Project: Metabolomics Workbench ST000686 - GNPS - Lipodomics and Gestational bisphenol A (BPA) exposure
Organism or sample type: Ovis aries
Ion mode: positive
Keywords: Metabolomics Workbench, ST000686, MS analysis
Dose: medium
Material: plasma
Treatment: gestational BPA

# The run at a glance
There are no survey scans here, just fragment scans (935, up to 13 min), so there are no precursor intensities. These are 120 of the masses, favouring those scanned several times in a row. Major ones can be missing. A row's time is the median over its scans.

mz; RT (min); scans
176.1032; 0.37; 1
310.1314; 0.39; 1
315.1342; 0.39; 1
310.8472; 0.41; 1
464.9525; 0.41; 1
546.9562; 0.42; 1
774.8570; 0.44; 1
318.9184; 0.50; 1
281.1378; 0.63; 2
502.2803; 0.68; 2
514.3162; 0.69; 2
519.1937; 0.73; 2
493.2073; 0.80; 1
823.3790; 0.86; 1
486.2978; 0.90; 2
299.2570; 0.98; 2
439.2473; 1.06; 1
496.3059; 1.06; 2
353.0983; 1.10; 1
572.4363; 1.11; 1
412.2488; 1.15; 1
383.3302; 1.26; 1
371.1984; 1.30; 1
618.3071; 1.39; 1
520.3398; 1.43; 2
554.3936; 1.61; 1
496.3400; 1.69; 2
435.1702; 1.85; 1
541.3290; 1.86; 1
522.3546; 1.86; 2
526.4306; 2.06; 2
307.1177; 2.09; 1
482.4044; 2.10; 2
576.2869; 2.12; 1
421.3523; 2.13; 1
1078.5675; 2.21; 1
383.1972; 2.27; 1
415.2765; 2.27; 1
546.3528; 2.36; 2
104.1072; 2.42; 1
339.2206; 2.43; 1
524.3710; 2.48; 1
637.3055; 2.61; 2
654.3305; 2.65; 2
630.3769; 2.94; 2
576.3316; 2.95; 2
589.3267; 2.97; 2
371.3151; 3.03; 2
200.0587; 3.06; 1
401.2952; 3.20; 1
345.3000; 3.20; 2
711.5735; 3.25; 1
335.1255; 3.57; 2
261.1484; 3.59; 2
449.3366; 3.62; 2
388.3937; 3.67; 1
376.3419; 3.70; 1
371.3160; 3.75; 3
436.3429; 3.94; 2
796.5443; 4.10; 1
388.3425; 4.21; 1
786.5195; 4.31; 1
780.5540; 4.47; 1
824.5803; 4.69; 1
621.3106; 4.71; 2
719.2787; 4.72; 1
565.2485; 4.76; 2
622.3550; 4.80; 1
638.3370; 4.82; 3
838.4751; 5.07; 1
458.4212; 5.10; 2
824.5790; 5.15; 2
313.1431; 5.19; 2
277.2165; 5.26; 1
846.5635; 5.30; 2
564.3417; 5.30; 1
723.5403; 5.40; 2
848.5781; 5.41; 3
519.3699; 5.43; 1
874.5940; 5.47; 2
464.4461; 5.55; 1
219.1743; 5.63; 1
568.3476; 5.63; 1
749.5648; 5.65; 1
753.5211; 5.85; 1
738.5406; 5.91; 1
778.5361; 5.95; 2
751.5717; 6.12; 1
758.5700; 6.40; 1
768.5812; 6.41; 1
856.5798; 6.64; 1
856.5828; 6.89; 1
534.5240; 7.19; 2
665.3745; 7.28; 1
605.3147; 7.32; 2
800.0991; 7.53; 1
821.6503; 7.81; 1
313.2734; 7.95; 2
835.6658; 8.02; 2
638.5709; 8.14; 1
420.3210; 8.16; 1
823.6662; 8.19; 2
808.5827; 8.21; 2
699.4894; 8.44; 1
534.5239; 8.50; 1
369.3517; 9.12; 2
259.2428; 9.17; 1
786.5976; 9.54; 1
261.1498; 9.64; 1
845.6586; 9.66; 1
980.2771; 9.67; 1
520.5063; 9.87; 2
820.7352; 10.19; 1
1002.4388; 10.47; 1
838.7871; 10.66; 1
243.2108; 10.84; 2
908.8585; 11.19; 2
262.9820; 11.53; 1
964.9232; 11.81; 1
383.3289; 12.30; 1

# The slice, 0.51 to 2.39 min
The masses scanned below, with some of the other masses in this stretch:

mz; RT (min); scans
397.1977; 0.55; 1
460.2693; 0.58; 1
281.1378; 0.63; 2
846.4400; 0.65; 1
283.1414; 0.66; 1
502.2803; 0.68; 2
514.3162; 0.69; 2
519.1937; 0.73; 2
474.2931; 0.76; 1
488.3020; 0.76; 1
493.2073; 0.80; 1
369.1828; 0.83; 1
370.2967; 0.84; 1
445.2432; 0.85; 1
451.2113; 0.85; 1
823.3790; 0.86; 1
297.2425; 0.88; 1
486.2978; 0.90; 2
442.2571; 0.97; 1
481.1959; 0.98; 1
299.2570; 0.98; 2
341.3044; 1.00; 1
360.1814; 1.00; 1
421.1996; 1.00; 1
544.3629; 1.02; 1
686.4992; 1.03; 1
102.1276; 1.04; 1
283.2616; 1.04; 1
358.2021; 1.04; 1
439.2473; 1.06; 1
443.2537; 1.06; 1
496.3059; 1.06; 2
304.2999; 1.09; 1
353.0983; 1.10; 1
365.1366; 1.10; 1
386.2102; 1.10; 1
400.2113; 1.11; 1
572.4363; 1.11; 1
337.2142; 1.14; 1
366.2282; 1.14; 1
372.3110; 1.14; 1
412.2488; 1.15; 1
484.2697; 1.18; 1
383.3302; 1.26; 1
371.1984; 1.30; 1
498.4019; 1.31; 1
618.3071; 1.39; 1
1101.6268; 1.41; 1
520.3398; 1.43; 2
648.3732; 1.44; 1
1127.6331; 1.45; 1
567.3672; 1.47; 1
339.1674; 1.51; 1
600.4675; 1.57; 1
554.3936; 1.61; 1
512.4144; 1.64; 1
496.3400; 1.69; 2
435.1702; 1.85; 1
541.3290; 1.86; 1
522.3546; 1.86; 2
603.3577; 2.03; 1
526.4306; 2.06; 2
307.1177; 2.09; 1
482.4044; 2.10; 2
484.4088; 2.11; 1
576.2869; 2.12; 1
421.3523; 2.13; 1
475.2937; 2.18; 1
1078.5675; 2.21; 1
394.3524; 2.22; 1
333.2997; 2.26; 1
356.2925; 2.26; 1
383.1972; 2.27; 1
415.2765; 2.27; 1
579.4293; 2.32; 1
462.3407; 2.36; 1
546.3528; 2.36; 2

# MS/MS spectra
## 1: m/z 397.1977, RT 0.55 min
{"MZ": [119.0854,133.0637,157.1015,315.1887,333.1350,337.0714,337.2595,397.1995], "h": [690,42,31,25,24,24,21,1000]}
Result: Ion formula C24H29O5+; adduct and structure open. (p = 0.98).
Peak assignments:
- 119.0854 = C9H11+
- 157.1015 = C12H13+
- 397.1995 = precursor

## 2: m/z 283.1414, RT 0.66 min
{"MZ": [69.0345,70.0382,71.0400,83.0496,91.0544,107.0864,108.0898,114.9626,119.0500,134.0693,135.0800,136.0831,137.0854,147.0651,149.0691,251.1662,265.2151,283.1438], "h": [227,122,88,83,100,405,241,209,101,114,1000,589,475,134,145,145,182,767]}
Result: Fragments with one fitting formula: 107.0864 C8H11+, 91.0544 C7H7+, 83.0496 C5H7O+, 69.0345 C4H5O+. Formula: undetermined. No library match.

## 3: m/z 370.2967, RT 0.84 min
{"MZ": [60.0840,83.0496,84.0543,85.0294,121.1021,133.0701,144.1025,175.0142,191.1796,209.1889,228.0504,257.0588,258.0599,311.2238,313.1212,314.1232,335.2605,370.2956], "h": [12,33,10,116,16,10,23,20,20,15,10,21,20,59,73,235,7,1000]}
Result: acylcarnitine; CAR 14:1; C21H39NO4; [M+H]+.
Peak assignments:
- 83.0496 = C5H7O+
- 85.0294 = C4H5O2+
- 121.1021 = C9H13+
- 144.1025 = C7H14NO2+
- 191.1796 = C14H23+
- 209.1889 = C14H25O+
- 311.2238 = C18H31O4+ loss of C3H9N
- 370.2956 = precursor

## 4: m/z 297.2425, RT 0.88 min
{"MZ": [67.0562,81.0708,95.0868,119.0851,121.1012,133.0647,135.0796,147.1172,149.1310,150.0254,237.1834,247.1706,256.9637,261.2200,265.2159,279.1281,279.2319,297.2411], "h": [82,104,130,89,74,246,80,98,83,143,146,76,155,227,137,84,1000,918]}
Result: Ion formula C18H33O3+; adduct and structure open. (p = 1.00).
Peak assignments:
- 81.0708 = C6H9+
- 119.0851 = C9H11+
- 121.1012 = C9H13+
- 133.0647 = C9H9O+
- 135.0796 = C9H11O+
- 147.1172 = C11H15+
- 237.1834 = C15H25O2+ loss of C3H8O
- 261.2200 = C18H29O+ loss of 2 H2O
- 265.2159 = C17H29O2+ loss of CH4O
- 279.2319 = C18H31O2+ loss of H2O
- 297.2411 = precursor

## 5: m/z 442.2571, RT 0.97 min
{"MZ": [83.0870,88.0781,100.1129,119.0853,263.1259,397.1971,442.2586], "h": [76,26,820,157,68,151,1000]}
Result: Fragments with one fitting formula: 119.0853 C9H11+, 100.1129 C6H14N+. Formula: undetermined. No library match.

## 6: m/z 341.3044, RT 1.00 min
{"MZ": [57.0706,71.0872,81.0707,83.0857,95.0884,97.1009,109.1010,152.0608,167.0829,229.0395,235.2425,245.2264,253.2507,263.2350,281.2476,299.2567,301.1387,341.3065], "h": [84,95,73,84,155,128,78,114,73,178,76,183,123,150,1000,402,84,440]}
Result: Likely formula C21H40O3 ([M+H]+, ion C21H41O3+). (p = 0.73).
Peak assignments:
- 57.0706 = C4H9+
- 81.0707 = C6H9+
- 83.0857 = C6H11+
- 97.1009 = C7H13+
- 109.1010 = C8H13+
- 235.2425 = C17H31+
- 245.2264 = C18H29+
- 281.2476 = C18H33O2+ loss of C3H8O
- 299.2567 = C18H35O3+ loss of C3H6
- 341.3065 = precursor

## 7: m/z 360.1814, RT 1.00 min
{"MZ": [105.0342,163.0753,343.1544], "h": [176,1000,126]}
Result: [M+NH4]+ of C20H22O5; a weak lead is Di(propylene glycol) dibenzoate, CC(COCC(C)OC(=O)c1ccccc1)OC(=O)c1ccccc1 or something close to it. (p = 0.64).
Peak assignments:
- 105.0342 = C7H5O+
- 163.0753 = C10H11O2+
- 343.1544 = C20H23O5+ loss of NH3
Possible structures for C20H22O5 [M+NH4]+ (probability):
- Di(propylene glycol) dibenzoate, CC(COCC(C)OC(=O)c1ccccc1)OC(=O)c1ccccc1 0.29
- 2-(2-benzoyloxypropoxy)propyl benzoate, CC(COC(=O)c1ccccc1)OCC(C)OC(=O)c1ccccc1 0.10
- 2-(1-benzoyloxypropan-2-yloxy)propyl benzoate, CC(COC(=O)c1ccccc1)OC(C)COC(=O)c1ccccc1 0.08
- 3-(3-benzoyloxypropoxy)propyl benzoate, O=C(OCCCOCCCOC(=O)c1ccccc1)c1ccccc1 0.07
- something else 0.46

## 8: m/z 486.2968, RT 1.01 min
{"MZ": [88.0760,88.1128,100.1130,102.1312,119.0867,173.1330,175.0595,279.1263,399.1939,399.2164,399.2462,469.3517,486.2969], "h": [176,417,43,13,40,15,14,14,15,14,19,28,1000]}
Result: Fragments with one fitting formula: 119.0867 C9H11+, 100.1130 C6H14N+, 88.1128 C5H14N+, 88.0760 C4H10NO+. Formula: undetermined. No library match.

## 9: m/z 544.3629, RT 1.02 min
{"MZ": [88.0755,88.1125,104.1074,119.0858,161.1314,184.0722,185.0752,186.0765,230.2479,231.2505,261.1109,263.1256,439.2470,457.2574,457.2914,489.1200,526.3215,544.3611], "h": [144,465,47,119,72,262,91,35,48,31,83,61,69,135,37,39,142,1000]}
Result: Fragments with one fitting formula: 119.0858 C9H11+, 104.1074 C5H14NO+, 88.1125 C5H14N+, 88.0755 C4H10NO+. Formula: undetermined. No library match.

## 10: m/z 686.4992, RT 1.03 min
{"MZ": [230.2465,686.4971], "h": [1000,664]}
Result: Tentative formulas, best first: C41H68NO7+ 0.51. If right, neutral C41H67NO7, [M+H]+. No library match.

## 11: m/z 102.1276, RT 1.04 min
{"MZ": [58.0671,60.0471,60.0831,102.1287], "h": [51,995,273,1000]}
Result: Best ion formula, uncertain: C6H16N+.

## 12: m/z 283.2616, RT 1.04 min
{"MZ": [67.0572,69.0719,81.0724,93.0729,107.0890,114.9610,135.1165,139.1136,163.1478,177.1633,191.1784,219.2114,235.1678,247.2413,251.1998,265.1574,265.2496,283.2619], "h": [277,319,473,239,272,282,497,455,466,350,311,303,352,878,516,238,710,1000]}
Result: Best ion formula, uncertain: C18H35O2+. May be an in-source fragment. Some main peaks are unassigned, so the spectrum may be mixed.

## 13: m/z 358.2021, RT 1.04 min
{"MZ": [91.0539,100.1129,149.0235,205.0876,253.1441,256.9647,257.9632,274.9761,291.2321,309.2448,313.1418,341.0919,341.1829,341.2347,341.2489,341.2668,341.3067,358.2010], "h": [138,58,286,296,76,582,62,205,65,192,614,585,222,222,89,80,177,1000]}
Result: Fragments with one fitting formula: 100.1129 C6H14N+, 91.0539 C7H7+. Possible markers: 91.0539 (benzyl or tropylium). Formula: undetermined. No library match.

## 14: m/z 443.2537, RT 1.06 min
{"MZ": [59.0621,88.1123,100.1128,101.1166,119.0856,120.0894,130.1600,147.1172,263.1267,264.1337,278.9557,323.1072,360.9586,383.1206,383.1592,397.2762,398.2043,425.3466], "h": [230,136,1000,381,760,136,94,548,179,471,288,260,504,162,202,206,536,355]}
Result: Fragments with one fitting formula: 147.1172 C11H15+, 130.1600 C8H20N+, 119.0856 C9H11+, 100.1128 C6H14N+, 88.1123 C5H14N+. Formula: undetermined. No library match.

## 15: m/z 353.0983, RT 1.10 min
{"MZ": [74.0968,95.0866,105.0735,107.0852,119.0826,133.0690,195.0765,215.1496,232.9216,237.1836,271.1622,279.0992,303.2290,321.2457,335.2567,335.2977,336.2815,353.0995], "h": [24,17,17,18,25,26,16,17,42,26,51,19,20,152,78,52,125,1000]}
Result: Precursor loses C2H2O3 to 279.0992. Fragments with one fitting formula: 107.0852 C8H11+, 95.0866 C7H11+, 74.0968 C4H12N+. Formula: undetermined. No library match.

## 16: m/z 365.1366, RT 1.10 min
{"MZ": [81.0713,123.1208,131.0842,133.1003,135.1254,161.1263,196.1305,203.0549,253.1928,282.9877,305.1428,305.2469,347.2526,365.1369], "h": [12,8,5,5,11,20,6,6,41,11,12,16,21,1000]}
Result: Best ion formula, uncertain: C20H22NaO5+. This ion alone may not settle the call.

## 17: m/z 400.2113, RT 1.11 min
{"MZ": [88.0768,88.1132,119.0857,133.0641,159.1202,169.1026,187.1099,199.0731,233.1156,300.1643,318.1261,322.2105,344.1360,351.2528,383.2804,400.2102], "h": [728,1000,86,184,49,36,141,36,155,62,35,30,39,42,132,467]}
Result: Best ion formula, uncertain: C23H30NO5+. This scan alone may not settle the call. (p = 0.69).
Peak assignments:
- 119.0857 = C9H11+
- 133.0641 = C9H9O+
- 400.2102 = precursor

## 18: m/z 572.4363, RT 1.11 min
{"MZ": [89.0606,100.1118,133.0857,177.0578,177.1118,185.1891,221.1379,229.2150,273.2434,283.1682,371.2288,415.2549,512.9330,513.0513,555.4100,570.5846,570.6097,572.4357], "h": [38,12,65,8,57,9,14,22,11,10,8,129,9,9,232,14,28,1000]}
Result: [M+NH4]+ of C28H58O10; a weak lead is CCCCCCCCCCOCCOCCOCCOCCOCCOCCOCCOCCOCCO or something close to it. (p = 0.51). Likely class: Organooxygen compounds.
Peak assignments:
- 89.0606 = C4H9O2+
- 133.0857 = C6H13O3+
- 177.1118 = C8H17O4+
- 185.1891 = C12H25O+
- 221.1379 = C10H21O5+
- 229.2150 = C14H29O2+
- 273.2434 = C16H33O3+
- 283.1682 = C19H23O2+
- 415.2549 = C18H39O10+
- 555.4100 = C28H59O10+ loss of NH3
- 572.4357 = precursor

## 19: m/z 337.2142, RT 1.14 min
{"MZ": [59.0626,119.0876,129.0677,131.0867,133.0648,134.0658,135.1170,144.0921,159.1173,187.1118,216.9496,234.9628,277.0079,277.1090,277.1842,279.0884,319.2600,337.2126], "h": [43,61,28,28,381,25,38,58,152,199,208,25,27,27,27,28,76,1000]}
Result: Best ion formula, uncertain: C18H34KO3+. This ion alone may not settle the call.

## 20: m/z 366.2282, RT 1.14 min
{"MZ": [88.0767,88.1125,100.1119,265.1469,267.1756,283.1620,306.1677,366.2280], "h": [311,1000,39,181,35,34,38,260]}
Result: Tentative formulas, best first: C20H32NO5+ 0.61. Under C20H32NO5+: assigned product ions: 88.1125 C5H14N+, 88.0767 C4H10NO+. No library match.

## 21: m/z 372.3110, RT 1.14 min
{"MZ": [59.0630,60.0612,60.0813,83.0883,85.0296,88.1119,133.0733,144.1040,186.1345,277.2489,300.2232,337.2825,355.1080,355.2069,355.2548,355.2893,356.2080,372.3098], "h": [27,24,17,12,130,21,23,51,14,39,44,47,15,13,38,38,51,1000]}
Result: Best ion formula, uncertain: C21H42NO4+.

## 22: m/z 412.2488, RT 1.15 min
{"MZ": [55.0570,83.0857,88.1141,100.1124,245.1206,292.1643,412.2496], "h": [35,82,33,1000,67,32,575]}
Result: Fragments with one fitting formula: 100.1124 C6H14N+, 83.0857 C6H11+. Formula: undetermined. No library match.

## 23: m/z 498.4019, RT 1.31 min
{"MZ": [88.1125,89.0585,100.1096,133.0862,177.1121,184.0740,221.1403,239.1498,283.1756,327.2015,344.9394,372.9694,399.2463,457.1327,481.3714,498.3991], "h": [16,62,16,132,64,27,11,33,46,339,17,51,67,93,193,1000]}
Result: Likely formula C25H52O8 ([M+NH4]+, ion C25H56NO8+). (p = 0.95). Likely class: Organooxygen compounds.
Peak assignments:
- 133.0862 = C6H13O3+
- 177.1121 = C8H17O4+
- 239.1498 = C10H23O6+
- 283.1756 = C12H27O7+
- 327.2015 = C14H31O8+
- 481.3714 = C25H53O8+ loss of NH3
- 498.3991 = precursor

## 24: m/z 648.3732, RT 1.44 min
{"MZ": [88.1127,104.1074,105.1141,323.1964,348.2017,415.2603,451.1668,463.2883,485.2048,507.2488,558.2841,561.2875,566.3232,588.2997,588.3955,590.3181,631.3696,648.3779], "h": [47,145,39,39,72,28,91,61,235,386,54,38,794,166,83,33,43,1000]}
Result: Fragments with one fitting formula: 104.1074 C5H14NO+, 88.1127 C5H14N+. Possible markers: 104.1074 (choline). Formula: undetermined. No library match.

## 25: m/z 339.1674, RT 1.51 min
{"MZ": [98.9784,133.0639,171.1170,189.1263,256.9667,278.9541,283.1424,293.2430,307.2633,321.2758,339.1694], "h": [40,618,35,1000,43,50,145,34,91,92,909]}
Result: Best ion formula, uncertain: C18H24N2NaO3+. (p = 0.54).
Peak assignments:
- 133.0639 = C9H9O+
- 339.1694 = precursor

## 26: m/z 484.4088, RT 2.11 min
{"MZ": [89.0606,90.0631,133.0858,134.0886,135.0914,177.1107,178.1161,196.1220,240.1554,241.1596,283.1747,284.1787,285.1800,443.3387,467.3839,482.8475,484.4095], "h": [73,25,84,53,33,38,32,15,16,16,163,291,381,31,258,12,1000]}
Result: Precursor loses NH3 to 467.3839. Fragments with one fitting formula: 135.0914 C8H11N2+, 89.0606 C4H9O2+. Possible markers: 89.0606 (polyethylene glycol unit). Formula: undetermined. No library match.

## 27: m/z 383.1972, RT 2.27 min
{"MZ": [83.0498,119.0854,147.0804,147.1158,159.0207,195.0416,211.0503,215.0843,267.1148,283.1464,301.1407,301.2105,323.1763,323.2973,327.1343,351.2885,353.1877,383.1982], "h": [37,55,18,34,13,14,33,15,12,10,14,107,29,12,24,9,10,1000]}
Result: Precursor loses C4H8 to 327.1343, C2H4O2 to 323.1763. Fragments with one fitting formula: 119.0854 C9H11+, 83.0498 C5H7O+. Formula: undetermined. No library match.

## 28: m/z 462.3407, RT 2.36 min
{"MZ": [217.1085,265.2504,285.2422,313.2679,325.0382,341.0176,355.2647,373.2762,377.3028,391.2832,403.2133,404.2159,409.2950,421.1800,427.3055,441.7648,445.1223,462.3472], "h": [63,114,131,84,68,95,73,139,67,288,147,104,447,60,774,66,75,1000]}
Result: Precursor loses H2O + NH3 to 427.3055. Tentative formulas, best first: C24H48NO7+ 0.29. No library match.

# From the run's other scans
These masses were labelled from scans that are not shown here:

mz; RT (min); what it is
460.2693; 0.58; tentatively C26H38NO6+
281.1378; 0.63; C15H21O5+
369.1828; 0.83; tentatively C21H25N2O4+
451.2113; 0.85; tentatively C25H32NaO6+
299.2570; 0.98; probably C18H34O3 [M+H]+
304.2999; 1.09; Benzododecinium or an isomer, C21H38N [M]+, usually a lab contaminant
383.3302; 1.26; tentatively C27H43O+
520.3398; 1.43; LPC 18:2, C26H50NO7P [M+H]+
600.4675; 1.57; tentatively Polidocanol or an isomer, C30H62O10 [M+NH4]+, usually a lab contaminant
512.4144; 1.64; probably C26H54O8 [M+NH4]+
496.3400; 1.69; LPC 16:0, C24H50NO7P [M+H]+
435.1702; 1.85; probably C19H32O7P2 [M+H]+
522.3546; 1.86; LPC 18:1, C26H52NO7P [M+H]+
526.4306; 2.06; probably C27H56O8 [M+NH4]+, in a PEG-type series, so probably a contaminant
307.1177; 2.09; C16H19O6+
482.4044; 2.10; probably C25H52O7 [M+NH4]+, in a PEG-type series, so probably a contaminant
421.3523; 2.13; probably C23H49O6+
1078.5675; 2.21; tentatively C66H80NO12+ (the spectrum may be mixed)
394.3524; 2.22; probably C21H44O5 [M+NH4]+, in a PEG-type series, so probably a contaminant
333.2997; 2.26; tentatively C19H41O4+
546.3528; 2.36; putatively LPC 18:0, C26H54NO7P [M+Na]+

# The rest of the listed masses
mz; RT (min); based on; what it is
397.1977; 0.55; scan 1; C24H29O5+
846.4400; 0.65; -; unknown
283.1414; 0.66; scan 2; unknown
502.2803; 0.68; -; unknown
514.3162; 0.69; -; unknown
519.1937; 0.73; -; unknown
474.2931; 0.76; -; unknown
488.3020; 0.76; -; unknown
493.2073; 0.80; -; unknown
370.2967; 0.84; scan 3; CAR 14:1, C21H39NO4 [M+H]+
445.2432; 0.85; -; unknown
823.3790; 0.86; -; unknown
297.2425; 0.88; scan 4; C18H33O3+
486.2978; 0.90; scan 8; unknown
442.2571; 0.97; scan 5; unknown
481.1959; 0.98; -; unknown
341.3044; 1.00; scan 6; probably C21H40O3 [M+H]+
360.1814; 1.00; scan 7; tentatively Di(propylene glycol) dibenzoate or an isomer, C20H22O5 [M+NH4]+, usually a lab contaminant
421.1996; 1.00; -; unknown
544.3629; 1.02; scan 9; unknown
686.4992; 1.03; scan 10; unknown
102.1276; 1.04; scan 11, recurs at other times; tentatively C6H16N+ (perhaps background, or a peak's tail)
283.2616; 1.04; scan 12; tentatively C18H35O2+ (the spectrum may be mixed)
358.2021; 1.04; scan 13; unknown
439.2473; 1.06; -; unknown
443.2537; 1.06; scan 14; unknown
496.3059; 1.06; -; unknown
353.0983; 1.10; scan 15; unknown
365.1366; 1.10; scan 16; tentatively C20H22NaO5+
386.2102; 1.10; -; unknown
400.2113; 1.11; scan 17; tentatively C23H30NO5+
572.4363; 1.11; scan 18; tentatively CCCCCCCCCCOCCOCCOCCOCCOCCOCCOCCOCCOCCO or an isomer, C28H58O10 [M+NH4]+, usually a lab contaminant
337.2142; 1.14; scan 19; tentatively C18H34KO3+
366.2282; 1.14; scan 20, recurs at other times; unknown (perhaps background, or a peak's tail)
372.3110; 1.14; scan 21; tentatively C21H42NO4+
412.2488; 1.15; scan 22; unknown
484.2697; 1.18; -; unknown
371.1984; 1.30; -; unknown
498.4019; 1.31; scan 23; probably C25H52O8 [M+NH4]+
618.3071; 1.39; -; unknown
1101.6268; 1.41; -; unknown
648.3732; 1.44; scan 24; unknown
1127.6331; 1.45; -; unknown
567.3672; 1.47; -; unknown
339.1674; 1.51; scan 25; tentatively C18H24N2NaO3+
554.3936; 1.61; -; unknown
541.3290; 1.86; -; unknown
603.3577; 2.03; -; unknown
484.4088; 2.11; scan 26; unknown
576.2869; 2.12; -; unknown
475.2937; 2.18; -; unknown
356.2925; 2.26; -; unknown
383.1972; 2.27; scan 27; unknown
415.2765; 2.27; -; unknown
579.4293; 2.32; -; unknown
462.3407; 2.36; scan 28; unknown